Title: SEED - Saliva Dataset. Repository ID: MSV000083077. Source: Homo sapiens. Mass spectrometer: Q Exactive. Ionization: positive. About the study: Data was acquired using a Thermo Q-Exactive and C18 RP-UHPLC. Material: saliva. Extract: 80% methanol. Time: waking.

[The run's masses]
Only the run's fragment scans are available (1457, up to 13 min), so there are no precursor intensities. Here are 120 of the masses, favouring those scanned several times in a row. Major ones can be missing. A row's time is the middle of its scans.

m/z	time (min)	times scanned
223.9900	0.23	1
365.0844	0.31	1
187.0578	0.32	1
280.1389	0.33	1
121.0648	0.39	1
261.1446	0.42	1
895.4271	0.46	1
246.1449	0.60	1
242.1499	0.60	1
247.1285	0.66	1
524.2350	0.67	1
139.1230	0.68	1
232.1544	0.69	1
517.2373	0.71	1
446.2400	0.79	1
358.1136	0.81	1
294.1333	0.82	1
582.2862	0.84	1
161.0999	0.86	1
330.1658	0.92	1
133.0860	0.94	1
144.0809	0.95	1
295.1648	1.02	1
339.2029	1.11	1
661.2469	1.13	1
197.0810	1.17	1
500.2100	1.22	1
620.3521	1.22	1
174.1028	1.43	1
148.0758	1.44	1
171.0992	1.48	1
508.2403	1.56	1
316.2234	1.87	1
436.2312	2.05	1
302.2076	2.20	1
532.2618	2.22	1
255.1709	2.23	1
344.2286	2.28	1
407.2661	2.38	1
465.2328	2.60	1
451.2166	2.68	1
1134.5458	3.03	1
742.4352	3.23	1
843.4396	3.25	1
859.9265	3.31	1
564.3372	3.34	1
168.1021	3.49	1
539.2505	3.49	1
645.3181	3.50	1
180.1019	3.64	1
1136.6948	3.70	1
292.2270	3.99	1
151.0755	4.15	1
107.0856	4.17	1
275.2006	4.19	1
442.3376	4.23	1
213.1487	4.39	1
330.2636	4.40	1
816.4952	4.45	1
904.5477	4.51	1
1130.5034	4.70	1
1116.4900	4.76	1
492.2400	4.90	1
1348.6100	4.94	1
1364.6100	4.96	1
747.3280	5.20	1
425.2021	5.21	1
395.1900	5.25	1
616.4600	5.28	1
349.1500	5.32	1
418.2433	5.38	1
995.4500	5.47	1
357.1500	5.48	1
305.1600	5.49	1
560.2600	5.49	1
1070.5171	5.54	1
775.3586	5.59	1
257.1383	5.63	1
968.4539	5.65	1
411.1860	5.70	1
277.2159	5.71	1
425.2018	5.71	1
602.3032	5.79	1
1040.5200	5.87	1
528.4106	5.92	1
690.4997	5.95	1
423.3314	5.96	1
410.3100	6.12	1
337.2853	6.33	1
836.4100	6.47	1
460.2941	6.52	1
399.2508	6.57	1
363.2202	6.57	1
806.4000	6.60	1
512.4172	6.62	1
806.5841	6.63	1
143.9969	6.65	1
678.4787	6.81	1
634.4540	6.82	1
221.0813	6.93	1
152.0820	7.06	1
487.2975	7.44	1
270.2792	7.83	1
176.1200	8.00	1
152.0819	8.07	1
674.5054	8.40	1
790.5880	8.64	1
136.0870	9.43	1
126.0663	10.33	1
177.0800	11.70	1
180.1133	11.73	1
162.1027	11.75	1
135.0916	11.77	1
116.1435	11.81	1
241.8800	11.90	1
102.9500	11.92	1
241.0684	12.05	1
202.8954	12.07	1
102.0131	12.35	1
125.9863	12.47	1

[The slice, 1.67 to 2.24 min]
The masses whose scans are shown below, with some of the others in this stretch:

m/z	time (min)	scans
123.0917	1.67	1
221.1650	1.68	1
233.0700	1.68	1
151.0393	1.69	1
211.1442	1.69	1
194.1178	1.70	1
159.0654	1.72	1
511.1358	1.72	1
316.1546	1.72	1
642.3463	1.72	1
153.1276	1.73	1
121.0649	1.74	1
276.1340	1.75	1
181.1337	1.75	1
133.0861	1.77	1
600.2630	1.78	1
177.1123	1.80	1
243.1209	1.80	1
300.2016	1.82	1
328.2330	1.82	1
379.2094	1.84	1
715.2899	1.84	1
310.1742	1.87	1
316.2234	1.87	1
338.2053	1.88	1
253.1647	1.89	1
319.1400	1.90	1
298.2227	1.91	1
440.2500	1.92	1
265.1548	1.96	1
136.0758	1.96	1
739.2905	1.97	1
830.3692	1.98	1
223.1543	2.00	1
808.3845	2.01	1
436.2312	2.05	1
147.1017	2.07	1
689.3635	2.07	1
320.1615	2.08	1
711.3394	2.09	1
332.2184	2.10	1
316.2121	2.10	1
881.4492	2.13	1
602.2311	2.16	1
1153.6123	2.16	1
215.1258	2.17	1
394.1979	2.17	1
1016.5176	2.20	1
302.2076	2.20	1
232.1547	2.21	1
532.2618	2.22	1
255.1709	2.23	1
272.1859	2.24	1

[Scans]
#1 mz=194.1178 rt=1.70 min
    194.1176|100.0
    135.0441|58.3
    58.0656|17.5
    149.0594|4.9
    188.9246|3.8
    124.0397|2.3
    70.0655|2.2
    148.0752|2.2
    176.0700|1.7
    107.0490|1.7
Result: [M]+ of C11H16NO2; best candidate, uncertain: (4-carboxyphenyl)methyl-trimethylazanium, C[N+](C)(C)Cc1ccc(C(=O)O)cc1. Confidence 0.56.
Peak assignments:
- m/z 58.0656 C3H8N+ loss of C8H8O2
- m/z 135.0441 C8H7O2+ loss of C3H9N
- m/z 149.0594 C9H9O2+ loss of C2H7N
- m/z 194.1176 C11H16NO2+ precursor
Chance of each structure for C11H16NO2 [M]+:
- (4-carboxyphenyl)methyl-trimethylazanium, C[N+](C)(C)Cc1ccc(C(=O)O)cc1 (0.56)
- (3-carboxyphenyl)methyl-trimethylazanium, C[N+](C)(C)Cc1cccc(C(=O)O)c1 (0.06)
- something else (0.38)

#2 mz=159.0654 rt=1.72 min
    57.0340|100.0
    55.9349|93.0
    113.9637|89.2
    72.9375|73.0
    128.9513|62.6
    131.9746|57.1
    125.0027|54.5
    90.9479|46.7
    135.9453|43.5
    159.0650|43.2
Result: Best ion formula, uncertain: C7H11O4+. A better scan would help confirm this. Much of the strong signal is not assigned to this ion.

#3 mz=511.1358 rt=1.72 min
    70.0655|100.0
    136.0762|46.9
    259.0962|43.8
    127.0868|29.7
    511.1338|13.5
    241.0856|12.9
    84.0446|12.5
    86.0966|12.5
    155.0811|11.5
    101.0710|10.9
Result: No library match. Formula: undetermined. Fragments with one fitting formula: 136.0762 C8H10NO+, 127.0868 C6H11N2O+, 101.0710 C4H9N2O+, 86.0966 C5H12N+, 84.0446 C4H6NO+, 70.0655 C4H8N+. Commonly read as 136.0762 (tyrosine immonium), 70.0655 (proline immonium), though other structures fit.

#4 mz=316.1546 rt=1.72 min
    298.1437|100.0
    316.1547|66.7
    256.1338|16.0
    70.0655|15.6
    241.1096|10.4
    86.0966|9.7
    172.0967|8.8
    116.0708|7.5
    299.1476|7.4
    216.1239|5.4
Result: [M+H]+ of C18H21NO4. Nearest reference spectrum oxycodone, c1cc(OC)c2c3c1CC1N(C)CCC34C(O2)C(=O)CCC14O; the fit is partial, so an isomer is as likely. Belongs to Phenanthrenes and derivatives.
Peak assignments:
- m/z 70.0655 C4H8N+
- m/z 241.1096 C15H15NO2+•
- m/z 256.1338 C16H18NO2+ loss of C2H4O2
- m/z 298.1437 C18H20NO3+ loss of H2O
- m/z 316.1547 C18H22NO4+ precursor

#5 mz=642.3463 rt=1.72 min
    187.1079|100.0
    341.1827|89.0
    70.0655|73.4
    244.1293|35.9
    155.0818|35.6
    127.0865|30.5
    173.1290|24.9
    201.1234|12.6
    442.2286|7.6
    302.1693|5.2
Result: C28H48N7O10+; most likely C28H47N7O10 as [M+H]+. No structure assigned. Confidence 0.89. Likely class: Polypeptides.
Peak assignments:
- m/z 70.0655 C4H8N+
- m/z 127.0865 C6H11N2O+
- m/z 155.0818 C7H11N2O2+
- m/z 173.1290 C8H17N2O2+
- m/z 187.1079 C8H15N2O3+
- m/z 201.1234 C9H17N2O3+
- m/z 244.1293 C10H18N3O4+
- m/z 341.1827 C15H25N4O5+
- m/z 442.2286 C19H32N5O7+
Chance of each structure for C28H47N7O10 [M+H]+:
- CC(NC(=O)C1CCCN1C(=O)CNC(=O)C1CCCN1C(=O)C(NC(=O)C(NC(=O)C(N)C(C)O)C(C)C)C(C)O)C(=O)O (in silico) (0.14)
- something else (0.86)

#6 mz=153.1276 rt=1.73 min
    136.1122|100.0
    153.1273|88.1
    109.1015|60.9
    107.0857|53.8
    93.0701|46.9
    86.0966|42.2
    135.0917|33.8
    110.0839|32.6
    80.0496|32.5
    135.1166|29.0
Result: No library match. Formula: undetermined. Losses from the precursor: H2O to 135.1166, C2H6O to 107.0857. Fragments with one fitting formula: 135.1166 C10H15+, 109.1015 C8H13+, 107.0857 C8H11+, 93.0701 C7H9+, 86.0966 C5H12N+, 80.0496 C5H6N+. Commonly read as 86.0966 (leucine or isoleucine immonium), though other structures fit.

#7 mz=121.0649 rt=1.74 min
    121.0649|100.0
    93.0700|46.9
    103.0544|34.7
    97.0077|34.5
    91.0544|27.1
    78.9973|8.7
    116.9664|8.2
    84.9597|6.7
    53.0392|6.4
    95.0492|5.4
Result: Best ion formula, uncertain: C8H9O+. Possibly formed in the source. Confidence 0.60.
Peak assignments:
- m/z 53.0392 C4H5+ loss of C4H4O
- m/z 91.0544 C7H7+ loss of CH2O
- m/z 93.0700 C7H9+ loss of CO
- m/z 95.0492 C6H7O+ loss of C2H2
- m/z 103.0544 C8H7+ loss of H2O
- m/z 121.0649 C8H9O+ precursor

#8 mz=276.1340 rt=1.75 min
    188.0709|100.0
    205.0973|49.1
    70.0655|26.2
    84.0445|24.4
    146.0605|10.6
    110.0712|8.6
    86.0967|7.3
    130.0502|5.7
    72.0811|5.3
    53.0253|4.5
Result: Likely Alanyl-tryptophan, CC(N)C(=O)NC(Cc1c[nH]c2ccccc12)C(=O)O or a close isomer (C14H17N3O3, [M+H]+). Confidence 0.70. Likely class: Carboxylic acids and derivatives.
Peak assignments:
- m/z 70.0655 C4H8N+
- m/z 72.0811 C4H10N+
- m/z 84.0445 C4H6NO+ loss of C10H12N2O2
- m/z 86.0967 C5H12N+ loss of C9H6N2O3
- m/z 110.0712 C5H8N3+ loss of C9H10O3
- m/z 130.0502 C5H8NO3+ loss of C9H10N2
- m/z 146.0605 C9H8NO+ loss of C5H10N2O2
- m/z 188.0709 C11H10NO2+ loss of C3H8N2O
- m/z 205.0973 C11H13N2O2+ loss of C3H5NO

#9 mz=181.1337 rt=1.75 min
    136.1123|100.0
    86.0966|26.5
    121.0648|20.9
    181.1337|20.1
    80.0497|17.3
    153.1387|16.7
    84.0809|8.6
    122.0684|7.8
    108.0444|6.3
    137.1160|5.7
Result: C10H17N2O+; most likely C10H16N2O as [M+H]+. No structure assigned. Confidence 0.80.
Peak assignments:
- m/z 80.0497 C5H6N+ loss of C5H11NO
- m/z 84.0809 C5H10N+ loss of C5H7NO
- m/z 86.0966 C5H12N+ loss of C5H5NO
- m/z 108.0444 C6H6NO+ loss of C4H11N
- m/z 121.0648 C8H9O+ loss of C2H8N2
- m/z 136.1123 C9H14N+ loss of CH3NO
- m/z 153.1387 C9H17N2+ loss of CO
- m/z 181.1337 C10H17N2O+ precursor
Chance of each structure for C10H16N2O [M+H]+:
- NCCCCCn1cccc1C=O (in silico) (0.19)
- something else (0.81)

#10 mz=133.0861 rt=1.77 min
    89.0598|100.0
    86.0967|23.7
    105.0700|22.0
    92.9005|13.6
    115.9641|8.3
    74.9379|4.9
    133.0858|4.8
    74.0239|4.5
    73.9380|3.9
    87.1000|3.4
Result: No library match. Formula: undetermined. Fragments with one fitting formula: 89.0598 C4H9O2+. Commonly read as 89.0598 (polyethylene glycol unit), though other structures fit.

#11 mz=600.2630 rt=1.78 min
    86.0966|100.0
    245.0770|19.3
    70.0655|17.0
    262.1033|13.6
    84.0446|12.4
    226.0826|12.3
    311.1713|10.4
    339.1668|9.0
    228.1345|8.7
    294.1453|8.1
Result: C24H38N7O11+; most likely C24H37N7O11 as [M+H]+. No structure assigned. Confidence 0.93.
Peak assignments:
- m/z 70.0655 C4H8N+
- m/z 84.0446 C4H6NO+
- m/z 86.0966 C5H12N+
- m/z 226.0826 C9H12N3O4+
- m/z 228.1345 C10H18N3O3+
- m/z 245.0770 C9H13N2O6+
- m/z 262.1033 C9H16N3O6+

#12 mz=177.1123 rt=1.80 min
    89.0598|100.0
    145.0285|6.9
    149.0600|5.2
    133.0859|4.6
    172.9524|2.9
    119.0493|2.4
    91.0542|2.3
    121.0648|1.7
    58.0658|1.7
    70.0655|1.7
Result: Composition C8H17O4+; not identified further. Confidence 0.99.
Peak assignments:
- m/z 89.0598 C4H9O2+ loss of C4H8O2
- m/z 133.0859 C6H13O3+ loss of C2H4O

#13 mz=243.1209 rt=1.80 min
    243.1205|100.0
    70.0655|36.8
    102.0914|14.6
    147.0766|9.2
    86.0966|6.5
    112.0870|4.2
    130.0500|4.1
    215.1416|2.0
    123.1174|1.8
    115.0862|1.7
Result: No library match. Formula: undetermined. Fragments with one fitting formula: 112.0870 C5H10N3+, 102.0914 C5H12NO+, 86.0966 C5H12N+, 70.0655 C4H8N+. Commonly read as 86.0966 (leucine or isoleucine immonium), 70.0655 (proline immonium), though other structures fit.

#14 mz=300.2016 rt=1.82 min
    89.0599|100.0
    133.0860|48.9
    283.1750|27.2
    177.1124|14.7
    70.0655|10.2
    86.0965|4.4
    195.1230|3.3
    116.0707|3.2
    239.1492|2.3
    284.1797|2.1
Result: [M+NH4]+ of C12H26O7; best candidate, uncertain: Hexaethylene glycol, OCCOCCOCCOCCOCCOCCO. Confidence 0.61. Likely class: Organooxygen compounds.
Peak assignments:
- m/z 89.0599 C4H9O2+
- m/z 133.0860 C6H13O3+
- m/z 283.1750 C12H27O7+ loss of NH3
Chance of each structure for C12H26O7 [M+NH4]+:
- Hexaethylene glycol, OCCOCCOCCOCCOCCOCCO (0.61)
- something else (0.39)

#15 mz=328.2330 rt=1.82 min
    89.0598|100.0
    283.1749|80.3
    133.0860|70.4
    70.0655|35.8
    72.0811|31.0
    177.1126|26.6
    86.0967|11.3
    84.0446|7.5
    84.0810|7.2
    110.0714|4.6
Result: Best ion formula, uncertain: C14H34NO7+. Confidence 0.90. Likely class: Organooxygen compounds.
Peak assignments:
- m/z 89.0598 C4H9O2+
- m/z 133.0860 C6H13O3+
- m/z 177.1126 C8H17O4+
- m/z 283.1749 C12H27O7+ loss of C2H7N

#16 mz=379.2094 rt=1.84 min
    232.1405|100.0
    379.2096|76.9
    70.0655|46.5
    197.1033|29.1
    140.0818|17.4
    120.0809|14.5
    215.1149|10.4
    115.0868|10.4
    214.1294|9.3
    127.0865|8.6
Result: Likely Gly-Arg-Phe, NCC(=O)NC(CCCN=C(N)N)C(=O)NC(Cc1ccccc1)C(=O)O or a close isomer (C17H26N6O4, [M+H]+). Confidence 0.71. Likely class: Polypeptides.
Peak assignments:
- m/z 70.0655 C4H8N+
- m/z 115.0868 C5H11N2O+
- m/z 120.0809 C8H10N+
- m/z 127.0865 C6H11N2O+
- m/z 140.0818 C6H10N3O+
- m/z 197.1033 C8H13N4O2+ loss of C9H14N2O2
- m/z 214.1294 C8H16N5O2+ loss of C9H11NO2
- m/z 215.1149 C8H15N4O3+ loss of C9H12N2O
- m/z 232.1405 C8H18N5O3+ loss of C9H9NO
- m/z 379.2096 C17H27N6O4+ precursor

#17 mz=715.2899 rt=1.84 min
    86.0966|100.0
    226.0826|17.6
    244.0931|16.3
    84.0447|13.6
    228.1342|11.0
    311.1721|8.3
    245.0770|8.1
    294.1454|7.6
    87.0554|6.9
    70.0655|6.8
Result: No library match. Formula: undetermined. Fragments with one fitting formula: 87.0554 C3H7N2O+, 86.0966 C5H12N+, 84.0447 C4H6NO+, 70.0655 C4H8N+. Commonly read as 86.0966 (leucine or isoleucine immonium), though other structures fit.

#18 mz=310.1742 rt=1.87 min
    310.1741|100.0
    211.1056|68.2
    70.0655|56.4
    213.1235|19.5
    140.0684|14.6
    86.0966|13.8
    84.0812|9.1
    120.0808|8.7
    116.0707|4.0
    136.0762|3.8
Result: C13H25N3NaO4+; most likely C13H25N3O4 as [M+Na]+. No structure assigned. Confidence 0.88.
Peak assignments:
- m/z 70.0655 C4H8N+
- m/z 84.0812 C5H10N+
- m/z 86.0966 C5H12N+
- m/z 116.0707 C5H10NO2+ loss of C8H15N2NaO2
- m/z 120.0808 C8H10N+
- m/z 136.0762 C8H10NO+
- m/z 140.0684 C5H11NNaO2+ loss of C8H14N2O2
- m/z 211.1056 C8H16N2NaO3+ loss of C5H9NO
- m/z 213.1235 C10H17N2O3+ loss of C3H8NNaO
- m/z 310.1741 C13H25N3NaO4+ precursor
Chance of each structure for C13H25N3O4 [M+Na]+:
- Gly-Ile-Val, CCC(C)C(NC(=O)CN)C(=O)NC(C(=O)O)C(C)C (0.13)
- Gly-Leu-Val, CC(C)CC(NC(=O)CN)C(=O)NC(C(=O)O)C(C)C (0.04)
- Ile-Gly-Val, CCC(C)C(N)C(=O)NCC(=O)NC(C(=O)O)C(C)C (0.03)
- something else (0.80)

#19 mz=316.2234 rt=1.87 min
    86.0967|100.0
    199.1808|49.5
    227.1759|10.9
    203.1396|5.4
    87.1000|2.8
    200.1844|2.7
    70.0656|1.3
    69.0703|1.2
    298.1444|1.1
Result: C15H30N3O4+; most likely C15H29N3O4 as [M+H]+. No structure assigned. Confidence 1.00. Likely class: Polypeptides.
Peak assignments:
- m/z 86.0967 C5H12N+
- m/z 199.1808 C11H23N2O+ loss of C4H7NO3
- m/z 203.1396 C9H19N2O3+ loss of C6H11NO
- m/z 227.1759 C12H23N2O2+ loss of C3H7NO2
Chance of each structure for C15H29N3O4 [M+H]+:
- Ile-Ile-Ala, CCC(C)C(N)C(=O)NC(C(=O)NC(C)C(=O)O)C(C)CC (0.09)
- Leu-Leu-Ala, CC(C)CC(N)C(=O)NC(CC(C)C)C(=O)NC(C)C(=O)O (0.06)
- Ile-Leu-Ala, CCC(C)C(N)C(=O)NC(CC(C)C)C(=O)NC(C)C(=O)O (0.06)
- Leu-Ile-Ala, CCC(C)C(NC(=O)C(N)CC(C)C)C(=O)NC(C)C(=O)O (0.05)
- something else (0.74)

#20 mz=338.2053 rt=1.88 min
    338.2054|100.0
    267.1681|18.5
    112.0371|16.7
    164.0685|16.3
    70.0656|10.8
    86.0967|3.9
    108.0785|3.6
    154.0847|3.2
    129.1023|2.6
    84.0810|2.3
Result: Appears at about the same time as scan 19, and together they fit one molecule, C15H29N3O4, as [M+H]+ there and [M+Na]+ here. That would make the ion C15H29N3NaO4+.
Peak assignments:
- m/z 70.0656 C4H8N+
- m/z 84.0810 C5H10N+
- m/z 86.0967 C5H12N+
- m/z 108.0785 C5H11NNa+
- m/z 112.0371 C3H7NNaO2+
- m/z 129.1023 C6H13N2O+
- m/z 154.0847 C6H13NNaO2+ loss of C9H16N2O2
- m/z 164.0685 C7H11NNaO2+ loss of C8H18N2O2
- m/z 267.1681 C12H24N2NaO3+ loss of C3H5NO
- m/z 338.2054 C15H29N3NaO4+ precursor

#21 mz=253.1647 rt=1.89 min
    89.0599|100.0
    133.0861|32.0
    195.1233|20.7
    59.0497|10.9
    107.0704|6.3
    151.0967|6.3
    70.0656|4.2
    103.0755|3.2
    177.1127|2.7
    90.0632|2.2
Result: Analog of Tetraethyleneglycol monobutyl ether (CCCCOCCOCCOCCOCCO); mass difference +1.9793, +O -CH2. So [M+H]+ of C11H24O6. The formula is firmer than the structure.
Peak assignments:
- m/z 59.0497 C3H7O+ loss of C8H18O5
- m/z 89.0599 C4H9O2+ loss of C7H16O4
- m/z 103.0755 C5H11O2+ loss of C6H14O4
- m/z 107.0704 C4H11O3+ loss of C7H14O3
- m/z 133.0861 C6H13O3+ loss of C5H12O3
- m/z 151.0967 C6H15O4+ loss of C5H10O2
- m/z 177.1127 C8H17O4+ loss of C3H8O2
- m/z 195.1233 C8H19O5+ loss of C3H6O

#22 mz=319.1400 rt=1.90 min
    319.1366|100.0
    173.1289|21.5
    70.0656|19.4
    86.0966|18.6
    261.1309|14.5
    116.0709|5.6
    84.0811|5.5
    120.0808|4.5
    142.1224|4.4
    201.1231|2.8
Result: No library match. Tentative formulas, best first: C15H19N4O4+ 0.44. Fragments with one fitting formula: 173.1289 C8H17N2O2+, 120.0808 C8H10N+, 116.0709 C5H10NO2+, 86.0966 C5H12N+, 84.0811 C5H10N+, 70.0656 C4H8N+. Commonly read as 120.0808 (phenylalanine immonium), 86.0966 (leucine or isoleucine immonium), 84.0811 (lysine or pipecolate immonium), though other structures fit.

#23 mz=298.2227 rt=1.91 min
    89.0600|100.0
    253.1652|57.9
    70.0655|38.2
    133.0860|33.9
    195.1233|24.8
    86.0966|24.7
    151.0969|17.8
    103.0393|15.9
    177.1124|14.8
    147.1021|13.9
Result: Best ion formula, uncertain: C13H32NO6+. Confidence 0.61.
Peak assignments:
- m/z 89.0600 C4H9O2+
- m/z 103.0393 C4H7O3+
- m/z 133.0860 C6H13O3+
- m/z 147.1021 C7H15O3+
- m/z 151.0969 C6H15O4+ loss of C7H17NO2
- m/z 195.1233 C8H19O5+ loss of C5H13NO
- m/z 253.1652 C11H25O6+ loss of C2H7N

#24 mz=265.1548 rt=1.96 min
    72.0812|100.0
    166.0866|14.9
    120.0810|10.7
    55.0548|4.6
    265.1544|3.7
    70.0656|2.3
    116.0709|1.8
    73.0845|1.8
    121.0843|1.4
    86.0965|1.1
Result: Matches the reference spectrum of Valylphenylalanine. Formula C14H20N2O3, ion [M+H]+, structure CC(C)C(N)C(=O)NC(Cc1ccccc1)C(=O)O. (Organic acids and derivatives / Carboxylic acids and derivatives).
Peak assignments:
- m/z 55.0548 C4H7+
- m/z 70.0656 C4H8N+ loss of C10H13NO3
- m/z 72.0812 C4H10N+ valine immonium
- m/z 86.0965 C5H12N+ loss of C9H9NO3
- m/z 116.0709 C5H10NO2+ loss of C9H11NO
- m/z 120.0810 C8H10N+ phenylalanine immonium
- m/z 166.0866 C9H12NO2+ loss of C5H9NO
- m/z 265.1544 C14H21N2O3+ precursor

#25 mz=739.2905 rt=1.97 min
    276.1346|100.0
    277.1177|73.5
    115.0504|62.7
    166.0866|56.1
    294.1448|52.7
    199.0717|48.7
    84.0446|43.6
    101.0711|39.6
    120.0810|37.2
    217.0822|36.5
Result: C30H43N8O14+; most likely C30H42N8O14 as [M+H]+. No structure assigned. Confidence 0.97.
Peak assignments:
- m/z 84.0446 C4H6NO+
- m/z 101.0711 C4H9N2O+
- m/z 115.0504 C4H7N2O2+
- m/z 120.0810 C8H10N+
- m/z 166.0866 C9H12NO2+
- m/z 199.0717 C8H11N2O4+
- m/z 217.0822 C8H13N2O5+
- m/z 276.1346 C14H18N3O3+
- m/z 277.1177 C14H17N2O4+
- m/z 294.1448 C14H20N3O4+

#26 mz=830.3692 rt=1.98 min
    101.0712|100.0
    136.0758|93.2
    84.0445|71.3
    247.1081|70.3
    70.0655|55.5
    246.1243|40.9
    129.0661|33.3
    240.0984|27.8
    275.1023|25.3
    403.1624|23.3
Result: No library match. Formula: undetermined. Fragments with one fitting formula: 136.0758 C8H10NO+, 129.0661 C5H9N2O2+, 101.0712 C4H9N2O+, 84.0445 C4H6NO+, 70.0655 C4H8N+. Commonly read as 136.0758 (tyrosine immonium), 84.0445 (glutamate or glutamine fragment), 70.0655 (proline immonium), though other structures fit.

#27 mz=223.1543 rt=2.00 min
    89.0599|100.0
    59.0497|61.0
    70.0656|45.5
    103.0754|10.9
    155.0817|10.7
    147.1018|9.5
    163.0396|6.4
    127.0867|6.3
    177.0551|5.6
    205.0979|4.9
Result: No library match. Formula: undetermined. Fragments with one fitting formula: 147.1018 C7H15O3+, 127.0867 C6H11N2O+, 103.0754 C5H11O2+, 89.0599 C4H9O2+, 70.0656 C4H8N+, 59.0497 C3H7O+. Commonly read as 89.0599 (polyethylene glycol unit), 70.0656 (proline immonium), though other structures fit.

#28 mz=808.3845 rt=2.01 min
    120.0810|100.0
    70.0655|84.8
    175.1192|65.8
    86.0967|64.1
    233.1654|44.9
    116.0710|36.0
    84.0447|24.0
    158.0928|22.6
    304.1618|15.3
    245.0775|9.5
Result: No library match. Formula: undetermined. Fragments with one fitting formula: 158.0928 C6H12N3O2+, 120.0810 C8H10N+, 116.0710 C5H10NO2+, 86.0967 C5H12N+, 84.0447 C4H6NO+, 70.0655 C4H8N+. Commonly read as 120.0810 (phenylalanine immonium), 86.0967 (leucine or isoleucine immonium), 84.0447 (glutamate or glutamine fragment), though other structures fit.

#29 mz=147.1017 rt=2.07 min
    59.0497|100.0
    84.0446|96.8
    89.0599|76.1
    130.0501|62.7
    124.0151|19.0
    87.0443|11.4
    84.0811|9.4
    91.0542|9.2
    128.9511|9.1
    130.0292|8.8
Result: C7H15O3+; most likely C7H14O3 as [M+H]+. No structure assigned. Confidence 0.71.
Peak assignments:
- m/z 59.0497 C3H7O+ loss of C4H8O2
- m/z 87.0443 C4H7O2+ loss of C3H8O
- m/z 89.0599 C4H9O2+ loss of C3H6O
Chance of each structure for C7H14O3 [M+H]+:
- 2-(2-prop-1-en-2-yloxyethoxy)ethanol, C=C(C)OCCOCCO (0.12)
- 2-(2-prop-2-enoxyethoxy)ethanol, C=CCOCCOCCO (0.11)
- 1,4,7-trioxecane, C1COCCOCCOC1 (0.04)
- 2,2-dimethyl-1,3,6-trioxocane, CC1(C)OCCOCCO1 (0.04)
- something else (0.69)

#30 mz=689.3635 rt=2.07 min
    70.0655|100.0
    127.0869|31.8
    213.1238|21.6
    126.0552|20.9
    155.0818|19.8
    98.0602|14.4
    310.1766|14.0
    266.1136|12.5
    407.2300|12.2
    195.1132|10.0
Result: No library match. Formula: undetermined. Fragments with one fitting formula: 155.0818 C7H11N2O2+, 127.0869 C6H11N2O+, 126.0552 C6H8NO2+, 98.0602 C5H8NO+, 70.0655 C4H8N+. Commonly read as 70.0655 (proline immonium), though other structures fit.

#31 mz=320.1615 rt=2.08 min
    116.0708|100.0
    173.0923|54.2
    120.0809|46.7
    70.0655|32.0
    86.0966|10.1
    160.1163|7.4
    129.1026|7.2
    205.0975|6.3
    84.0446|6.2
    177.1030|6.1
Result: Likely Phe-Gly-Pro, NC(Cc1ccccc1)C(=O)NCC(=O)N1CCCC1C(=O)O or a close isomer (C16H21N3O4, [M+H]+). Confidence 0.74. Likely class: Carboxylic acids and derivatives.
Peak assignments:
- m/z 70.0655 C4H8N+
- m/z 84.0446 C4H6NO+
- m/z 86.0966 C5H12N+
- m/z 116.0708 C5H10NO2+
- m/z 120.0809 C8H10N+
- m/z 129.1026 C6H13N2O+ loss of C10H9NO3
- m/z 173.0923 C7H13N2O3+ loss of C9H9NO
- m/z 177.1030 C10H13N2O+ loss of C6H9NO3
- m/z 205.0975 C11H13N2O2+ loss of C5H9NO2

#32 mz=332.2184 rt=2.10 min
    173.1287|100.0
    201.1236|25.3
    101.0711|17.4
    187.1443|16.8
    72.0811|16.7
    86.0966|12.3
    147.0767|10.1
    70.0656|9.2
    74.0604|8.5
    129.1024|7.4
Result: C15H30N3O5+; most likely C15H29N3O5 as [M+H]+. No structure assigned. Confidence 0.96.
Peak assignments:
- m/z 70.0656 C4H8N+
- m/z 72.0811 C4H10N+
- m/z 74.0604 C3H8NO+
- m/z 86.0966 C5H12N+
- m/z 101.0711 C4H9N2O+
- m/z 129.1024 C6H13N2O+
- m/z 147.0767 C5H11N2O3+ loss of C10H19NO2
- m/z 173.1287 C8H17N2O2+ loss of C7H13NO3
- m/z 187.1443 C9H19N2O2+ loss of C6H11NO3
- m/z 201.1236 C9H17N2O3+ loss of C6H13NO2
Chance of each structure for C15H29N3O5 [M+H]+:
- Thr-Val-Leu, CC(C)CC(NC(=O)C(NC(=O)C(N)C(C)O)C(C)C)C(=O)O (0.20)
- Thr-Val-Ile, CCC(C)C(NC(=O)C(NC(=O)C(N)C(C)O)C(C)C)C(=O)O (0.14)
- something else (0.66)

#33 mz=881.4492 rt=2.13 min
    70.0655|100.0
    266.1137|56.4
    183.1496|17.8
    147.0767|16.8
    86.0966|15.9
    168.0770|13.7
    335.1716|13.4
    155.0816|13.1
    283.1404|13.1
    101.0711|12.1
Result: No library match. Formula: undetermined. Fragments with one fitting formula: 168.0770 C7H10N3O2+, 155.0816 C7H11N2O2+, 147.0767 C5H11N2O3+, 101.0711 C4H9N2O+, 86.0966 C5H12N+, 70.0655 C4H8N+. Commonly read as 86.0966 (leucine or isoleucine immonium), 70.0655 (proline immonium), though other structures fit.

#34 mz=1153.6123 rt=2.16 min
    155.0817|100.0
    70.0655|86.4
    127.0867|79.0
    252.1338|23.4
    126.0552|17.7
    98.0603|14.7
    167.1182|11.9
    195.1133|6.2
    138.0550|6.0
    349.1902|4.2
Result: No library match. Formula: undetermined. Fragments with one fitting formula: 167.1182 C9H15N2O+, 155.0817 C7H11N2O2+, 138.0550 C7H8NO2+, 127.0867 C6H11N2O+, 126.0552 C6H8NO2+, 98.0603 C5H8NO+, 70.0655 C4H8N+. Commonly read as 70.0655 (proline immonium), though other structures fit.

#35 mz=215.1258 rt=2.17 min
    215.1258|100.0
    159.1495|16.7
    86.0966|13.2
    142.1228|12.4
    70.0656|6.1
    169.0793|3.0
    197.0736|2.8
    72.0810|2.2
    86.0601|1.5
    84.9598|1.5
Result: Reads as inorganic or metal-containing ion. A better scan would help confirm this. Confidence 0.78.

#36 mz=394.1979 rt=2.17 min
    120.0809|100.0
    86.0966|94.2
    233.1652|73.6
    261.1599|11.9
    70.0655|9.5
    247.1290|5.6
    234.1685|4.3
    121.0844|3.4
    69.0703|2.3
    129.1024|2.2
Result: [M+H]+ of C19H27N3O6; a weak lead is Ile-Phe-Asp, CCC(C)C(N)C(=O)NC(Cc1ccccc1)C(=O)NC(CC(=O)O)C(=O)O or something close to it. Confidence 0.51. Likely class: Carboxylic acids and derivatives.
Peak assignments:
- m/z 70.0655 C4H8N+
- m/z 86.0966 C5H12N+
- m/z 120.0809 C8H10N+
- m/z 233.1652 C14H21N2O+ loss of C5H7NO5
- m/z 247.1290 C10H19N2O5+ loss of C9H9NO
- m/z 261.1599 C15H21N2O2+ loss of C4H7NO4

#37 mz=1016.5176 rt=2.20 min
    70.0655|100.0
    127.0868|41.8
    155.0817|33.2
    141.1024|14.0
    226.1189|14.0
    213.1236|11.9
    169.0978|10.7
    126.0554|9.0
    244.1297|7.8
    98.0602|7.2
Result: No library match. Formula: undetermined. Fragments with one fitting formula: 169.0978 C8H13N2O2+, 155.0817 C7H11N2O2+, 141.1024 C7H13N2O+, 127.0868 C6H11N2O+, 126.0554 C6H8NO2+, 98.0602 C5H8NO+, 70.0655 C4H8N+. Commonly read as 70.0655 (proline immonium), though other structures fit.

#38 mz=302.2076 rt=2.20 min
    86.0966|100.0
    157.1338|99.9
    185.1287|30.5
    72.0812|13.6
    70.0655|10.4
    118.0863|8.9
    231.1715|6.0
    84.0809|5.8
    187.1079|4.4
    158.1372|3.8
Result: [M+H]+ of C14H27N3O4; a weak lead is Ala-Ile-Val, CCC(C)C(NC(=O)C(C)N)C(=O)NC(C(=O)O)C(C)C or something close to it. Confidence 0.58.
Peak assignments:
- m/z 70.0655 C4H8N+
- m/z 72.0812 C4H10N+
- m/z 84.0809 C5H10N+
- m/z 86.0966 C5H12N+
- m/z 118.0863 C5H12NO2+ loss of C9H16N2O2
- m/z 157.1338 C8H17N2O+ loss of C6H11NO3
- m/z 185.1287 C9H17N2O2+ loss of C5H11NO2
- m/z 187.1079 C8H15N2O3+ loss of C6H13NO
- m/z 231.1715 C11H23N2O3+ loss of C3H5NO

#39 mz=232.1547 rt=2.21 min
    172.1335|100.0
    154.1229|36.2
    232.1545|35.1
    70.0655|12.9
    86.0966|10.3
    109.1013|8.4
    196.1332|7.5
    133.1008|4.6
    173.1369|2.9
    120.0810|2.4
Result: Composition C11H22NO4+; not identified further. Confidence 1.00.
Peak assignments:
- m/z 70.0655 C4H8N+ loss of C7H14O4
- m/z 86.0966 C5H12N+ loss of C6H10O4
- m/z 109.1013 C8H13+ loss of C3H9NO4
- m/z 133.1008 C10H13+
- m/z 154.1229 C9H16NO+ loss of C2H6O3
- m/z 172.1335 C9H18NO2+ loss of C2H4O2
- m/z 196.1332 C11H18NO2+ loss of 2 H2O
- m/z 232.1545 C11H22NO4+ precursor

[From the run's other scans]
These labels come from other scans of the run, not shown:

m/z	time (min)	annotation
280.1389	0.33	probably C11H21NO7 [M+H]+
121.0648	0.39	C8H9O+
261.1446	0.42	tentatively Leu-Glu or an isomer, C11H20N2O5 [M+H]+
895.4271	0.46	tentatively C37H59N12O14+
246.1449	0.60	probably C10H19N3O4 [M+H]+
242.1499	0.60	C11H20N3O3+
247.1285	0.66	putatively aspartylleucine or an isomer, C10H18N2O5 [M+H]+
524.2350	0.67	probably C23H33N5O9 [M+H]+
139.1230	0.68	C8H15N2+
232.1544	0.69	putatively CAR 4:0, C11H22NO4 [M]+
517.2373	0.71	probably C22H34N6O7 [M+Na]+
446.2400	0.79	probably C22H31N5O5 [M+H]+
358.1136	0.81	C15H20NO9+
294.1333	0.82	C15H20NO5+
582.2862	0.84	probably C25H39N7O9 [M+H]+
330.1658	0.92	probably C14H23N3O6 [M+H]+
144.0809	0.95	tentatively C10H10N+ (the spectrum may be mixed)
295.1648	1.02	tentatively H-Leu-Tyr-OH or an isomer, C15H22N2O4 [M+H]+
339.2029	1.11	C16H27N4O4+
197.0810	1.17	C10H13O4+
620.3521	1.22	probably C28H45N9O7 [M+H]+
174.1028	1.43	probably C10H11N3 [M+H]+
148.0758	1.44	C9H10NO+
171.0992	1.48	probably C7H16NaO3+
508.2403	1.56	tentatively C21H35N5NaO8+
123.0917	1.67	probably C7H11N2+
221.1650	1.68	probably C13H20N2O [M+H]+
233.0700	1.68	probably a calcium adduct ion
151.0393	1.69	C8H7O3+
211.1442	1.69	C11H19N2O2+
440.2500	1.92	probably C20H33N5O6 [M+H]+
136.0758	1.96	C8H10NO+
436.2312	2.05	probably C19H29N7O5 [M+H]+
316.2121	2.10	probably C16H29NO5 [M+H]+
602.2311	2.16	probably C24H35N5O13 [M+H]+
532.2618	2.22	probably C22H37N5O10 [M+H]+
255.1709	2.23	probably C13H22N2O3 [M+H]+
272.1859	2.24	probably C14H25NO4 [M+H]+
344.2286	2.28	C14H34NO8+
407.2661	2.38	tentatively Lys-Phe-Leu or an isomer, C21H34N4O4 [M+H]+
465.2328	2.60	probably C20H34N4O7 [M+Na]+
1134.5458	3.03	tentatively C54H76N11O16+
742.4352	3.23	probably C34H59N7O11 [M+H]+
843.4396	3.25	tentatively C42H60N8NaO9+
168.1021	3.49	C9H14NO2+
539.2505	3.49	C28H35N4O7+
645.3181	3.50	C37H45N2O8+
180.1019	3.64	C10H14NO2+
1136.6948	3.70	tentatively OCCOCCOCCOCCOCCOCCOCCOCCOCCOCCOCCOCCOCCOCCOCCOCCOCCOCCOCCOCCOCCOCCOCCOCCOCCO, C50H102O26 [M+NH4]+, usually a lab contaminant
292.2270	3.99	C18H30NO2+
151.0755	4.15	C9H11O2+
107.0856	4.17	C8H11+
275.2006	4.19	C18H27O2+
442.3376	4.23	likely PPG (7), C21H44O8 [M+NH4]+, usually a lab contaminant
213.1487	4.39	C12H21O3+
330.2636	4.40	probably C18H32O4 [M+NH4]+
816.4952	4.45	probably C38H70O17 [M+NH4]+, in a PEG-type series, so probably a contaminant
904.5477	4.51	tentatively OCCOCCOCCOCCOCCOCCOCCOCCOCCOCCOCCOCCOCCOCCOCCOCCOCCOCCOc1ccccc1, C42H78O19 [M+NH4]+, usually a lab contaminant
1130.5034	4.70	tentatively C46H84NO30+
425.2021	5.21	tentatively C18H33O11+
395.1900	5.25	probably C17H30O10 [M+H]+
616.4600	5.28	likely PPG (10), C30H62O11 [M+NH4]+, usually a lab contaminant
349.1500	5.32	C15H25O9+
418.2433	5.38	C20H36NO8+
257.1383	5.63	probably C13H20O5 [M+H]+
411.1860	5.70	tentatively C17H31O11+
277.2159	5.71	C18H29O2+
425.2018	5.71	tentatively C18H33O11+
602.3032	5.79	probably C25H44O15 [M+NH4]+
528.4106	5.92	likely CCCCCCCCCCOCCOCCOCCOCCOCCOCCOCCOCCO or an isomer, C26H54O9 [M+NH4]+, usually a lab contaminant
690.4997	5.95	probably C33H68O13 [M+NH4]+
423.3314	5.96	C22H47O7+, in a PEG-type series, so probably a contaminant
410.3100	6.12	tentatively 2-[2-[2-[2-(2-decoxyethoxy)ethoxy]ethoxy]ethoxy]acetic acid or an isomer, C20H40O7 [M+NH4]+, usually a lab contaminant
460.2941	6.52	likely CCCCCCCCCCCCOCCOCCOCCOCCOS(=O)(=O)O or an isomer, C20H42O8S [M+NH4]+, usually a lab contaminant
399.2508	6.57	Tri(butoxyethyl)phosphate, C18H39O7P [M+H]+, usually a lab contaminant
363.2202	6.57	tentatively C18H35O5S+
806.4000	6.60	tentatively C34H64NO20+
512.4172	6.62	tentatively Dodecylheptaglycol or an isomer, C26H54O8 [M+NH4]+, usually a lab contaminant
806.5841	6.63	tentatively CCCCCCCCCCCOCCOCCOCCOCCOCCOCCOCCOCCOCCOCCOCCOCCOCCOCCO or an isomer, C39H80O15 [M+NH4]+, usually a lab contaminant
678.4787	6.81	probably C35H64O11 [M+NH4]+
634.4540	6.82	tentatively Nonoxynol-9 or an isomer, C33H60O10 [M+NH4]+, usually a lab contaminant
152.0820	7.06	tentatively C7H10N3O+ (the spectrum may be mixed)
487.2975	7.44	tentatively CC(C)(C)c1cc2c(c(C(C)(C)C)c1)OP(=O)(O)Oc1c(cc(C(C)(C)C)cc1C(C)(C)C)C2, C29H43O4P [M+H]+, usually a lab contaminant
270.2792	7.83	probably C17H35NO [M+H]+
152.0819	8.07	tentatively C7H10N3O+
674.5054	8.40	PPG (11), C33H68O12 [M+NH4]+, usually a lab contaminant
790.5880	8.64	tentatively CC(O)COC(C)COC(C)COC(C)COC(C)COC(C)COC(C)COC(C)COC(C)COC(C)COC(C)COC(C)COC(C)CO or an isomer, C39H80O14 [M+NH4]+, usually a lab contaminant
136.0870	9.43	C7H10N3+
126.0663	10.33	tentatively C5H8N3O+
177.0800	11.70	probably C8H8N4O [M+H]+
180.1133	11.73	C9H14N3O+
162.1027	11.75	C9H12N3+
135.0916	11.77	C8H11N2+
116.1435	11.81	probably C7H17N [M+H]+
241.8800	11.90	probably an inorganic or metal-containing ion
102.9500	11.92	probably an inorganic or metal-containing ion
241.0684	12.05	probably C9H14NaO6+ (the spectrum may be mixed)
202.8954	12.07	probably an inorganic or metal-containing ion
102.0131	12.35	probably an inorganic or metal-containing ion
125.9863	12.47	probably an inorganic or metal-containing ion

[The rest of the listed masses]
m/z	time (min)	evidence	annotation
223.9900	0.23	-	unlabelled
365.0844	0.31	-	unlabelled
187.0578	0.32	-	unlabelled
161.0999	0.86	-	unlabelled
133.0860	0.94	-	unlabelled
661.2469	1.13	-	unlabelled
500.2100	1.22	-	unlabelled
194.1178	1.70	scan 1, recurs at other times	tentatively (4-carboxyphenyl)methyl-trimethylazanium, C11H16NO2 [M]+, usually a lab contaminant (perhaps background, or a peak's tail)
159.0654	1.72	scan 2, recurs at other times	tentatively C7H11O4+ (the spectrum may be mixed) (perhaps background, or a peak's tail)
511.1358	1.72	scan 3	unlabelled
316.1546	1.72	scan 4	tentatively oxycodone or an isomer, C18H21NO4 [M+H]+
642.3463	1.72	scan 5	probably C28H47N7O10 [M+H]+
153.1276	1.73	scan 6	unlabelled
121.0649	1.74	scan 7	tentatively C8H9O+
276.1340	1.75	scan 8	likely Alanyl-tryptophan or an isomer, C14H17N3O3 [M+H]+
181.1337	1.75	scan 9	probably C10H16N2O [M+H]+
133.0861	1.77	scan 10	unlabelled
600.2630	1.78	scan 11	probably C24H37N7O11 [M+H]+
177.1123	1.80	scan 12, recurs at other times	C8H17O4+ (perhaps background, or a peak's tail)
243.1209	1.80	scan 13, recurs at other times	unlabelled (perhaps background, or a peak's tail)
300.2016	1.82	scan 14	tentatively Hexaethylene glycol, C12H26O7 [M+NH4]+, usually a lab contaminant
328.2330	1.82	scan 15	tentatively C14H34NO7+
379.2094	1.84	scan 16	likely Gly-Arg-Phe or an isomer, C17H26N6O4 [M+H]+
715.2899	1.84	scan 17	unlabelled
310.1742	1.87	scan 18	probably C13H25N3O4 [M+Na]+
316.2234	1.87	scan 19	probably C15H29N3O4 [M+H]+
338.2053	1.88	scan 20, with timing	probably [M+Na]+ of the molecule that gives 316.2234 (C15H29N3O4)
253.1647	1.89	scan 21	probably C11H24O6 [M+H]+
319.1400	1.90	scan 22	unlabelled
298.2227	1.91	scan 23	tentatively C13H32NO6+
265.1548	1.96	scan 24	putatively Valylphenylalanine, C14H20N2O3 [M+H]+
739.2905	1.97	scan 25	probably C30H42N8O14 [M+H]+
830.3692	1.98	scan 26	unlabelled
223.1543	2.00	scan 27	unlabelled
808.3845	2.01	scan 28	unlabelled
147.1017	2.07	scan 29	probably C7H14O3 [M+H]+
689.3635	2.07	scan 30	unlabelled
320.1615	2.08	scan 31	likely Phe-Gly-Pro or an isomer, C16H21N3O4 [M+H]+
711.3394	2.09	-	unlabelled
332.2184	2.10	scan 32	probably C15H29N3O5 [M+H]+
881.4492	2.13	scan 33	unlabelled
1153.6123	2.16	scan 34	unlabelled
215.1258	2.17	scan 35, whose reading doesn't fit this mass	unlabelled
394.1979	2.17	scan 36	tentatively Ile-Phe-Asp or an isomer, C19H27N3O6 [M+H]+
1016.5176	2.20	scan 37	unlabelled
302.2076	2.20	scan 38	tentatively Ala-Ile-Val or an isomer, C14H27N3O4 [M+H]+
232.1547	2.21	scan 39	C11H22NO4+
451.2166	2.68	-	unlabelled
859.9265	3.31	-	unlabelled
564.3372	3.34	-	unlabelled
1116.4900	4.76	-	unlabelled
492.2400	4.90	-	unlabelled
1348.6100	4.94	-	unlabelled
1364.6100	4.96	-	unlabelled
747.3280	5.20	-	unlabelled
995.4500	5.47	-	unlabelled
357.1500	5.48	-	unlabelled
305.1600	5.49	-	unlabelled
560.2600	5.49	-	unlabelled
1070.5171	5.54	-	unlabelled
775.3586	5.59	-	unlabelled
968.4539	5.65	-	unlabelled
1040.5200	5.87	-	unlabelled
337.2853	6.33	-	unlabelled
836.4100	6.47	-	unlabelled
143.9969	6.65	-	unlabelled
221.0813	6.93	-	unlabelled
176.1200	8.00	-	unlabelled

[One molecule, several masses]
- At 1.87 min, 2 masses probably come from one molecule, C15H29N3O4: 316.2234 [M+H]+ and 338.2053 [M+Na]+.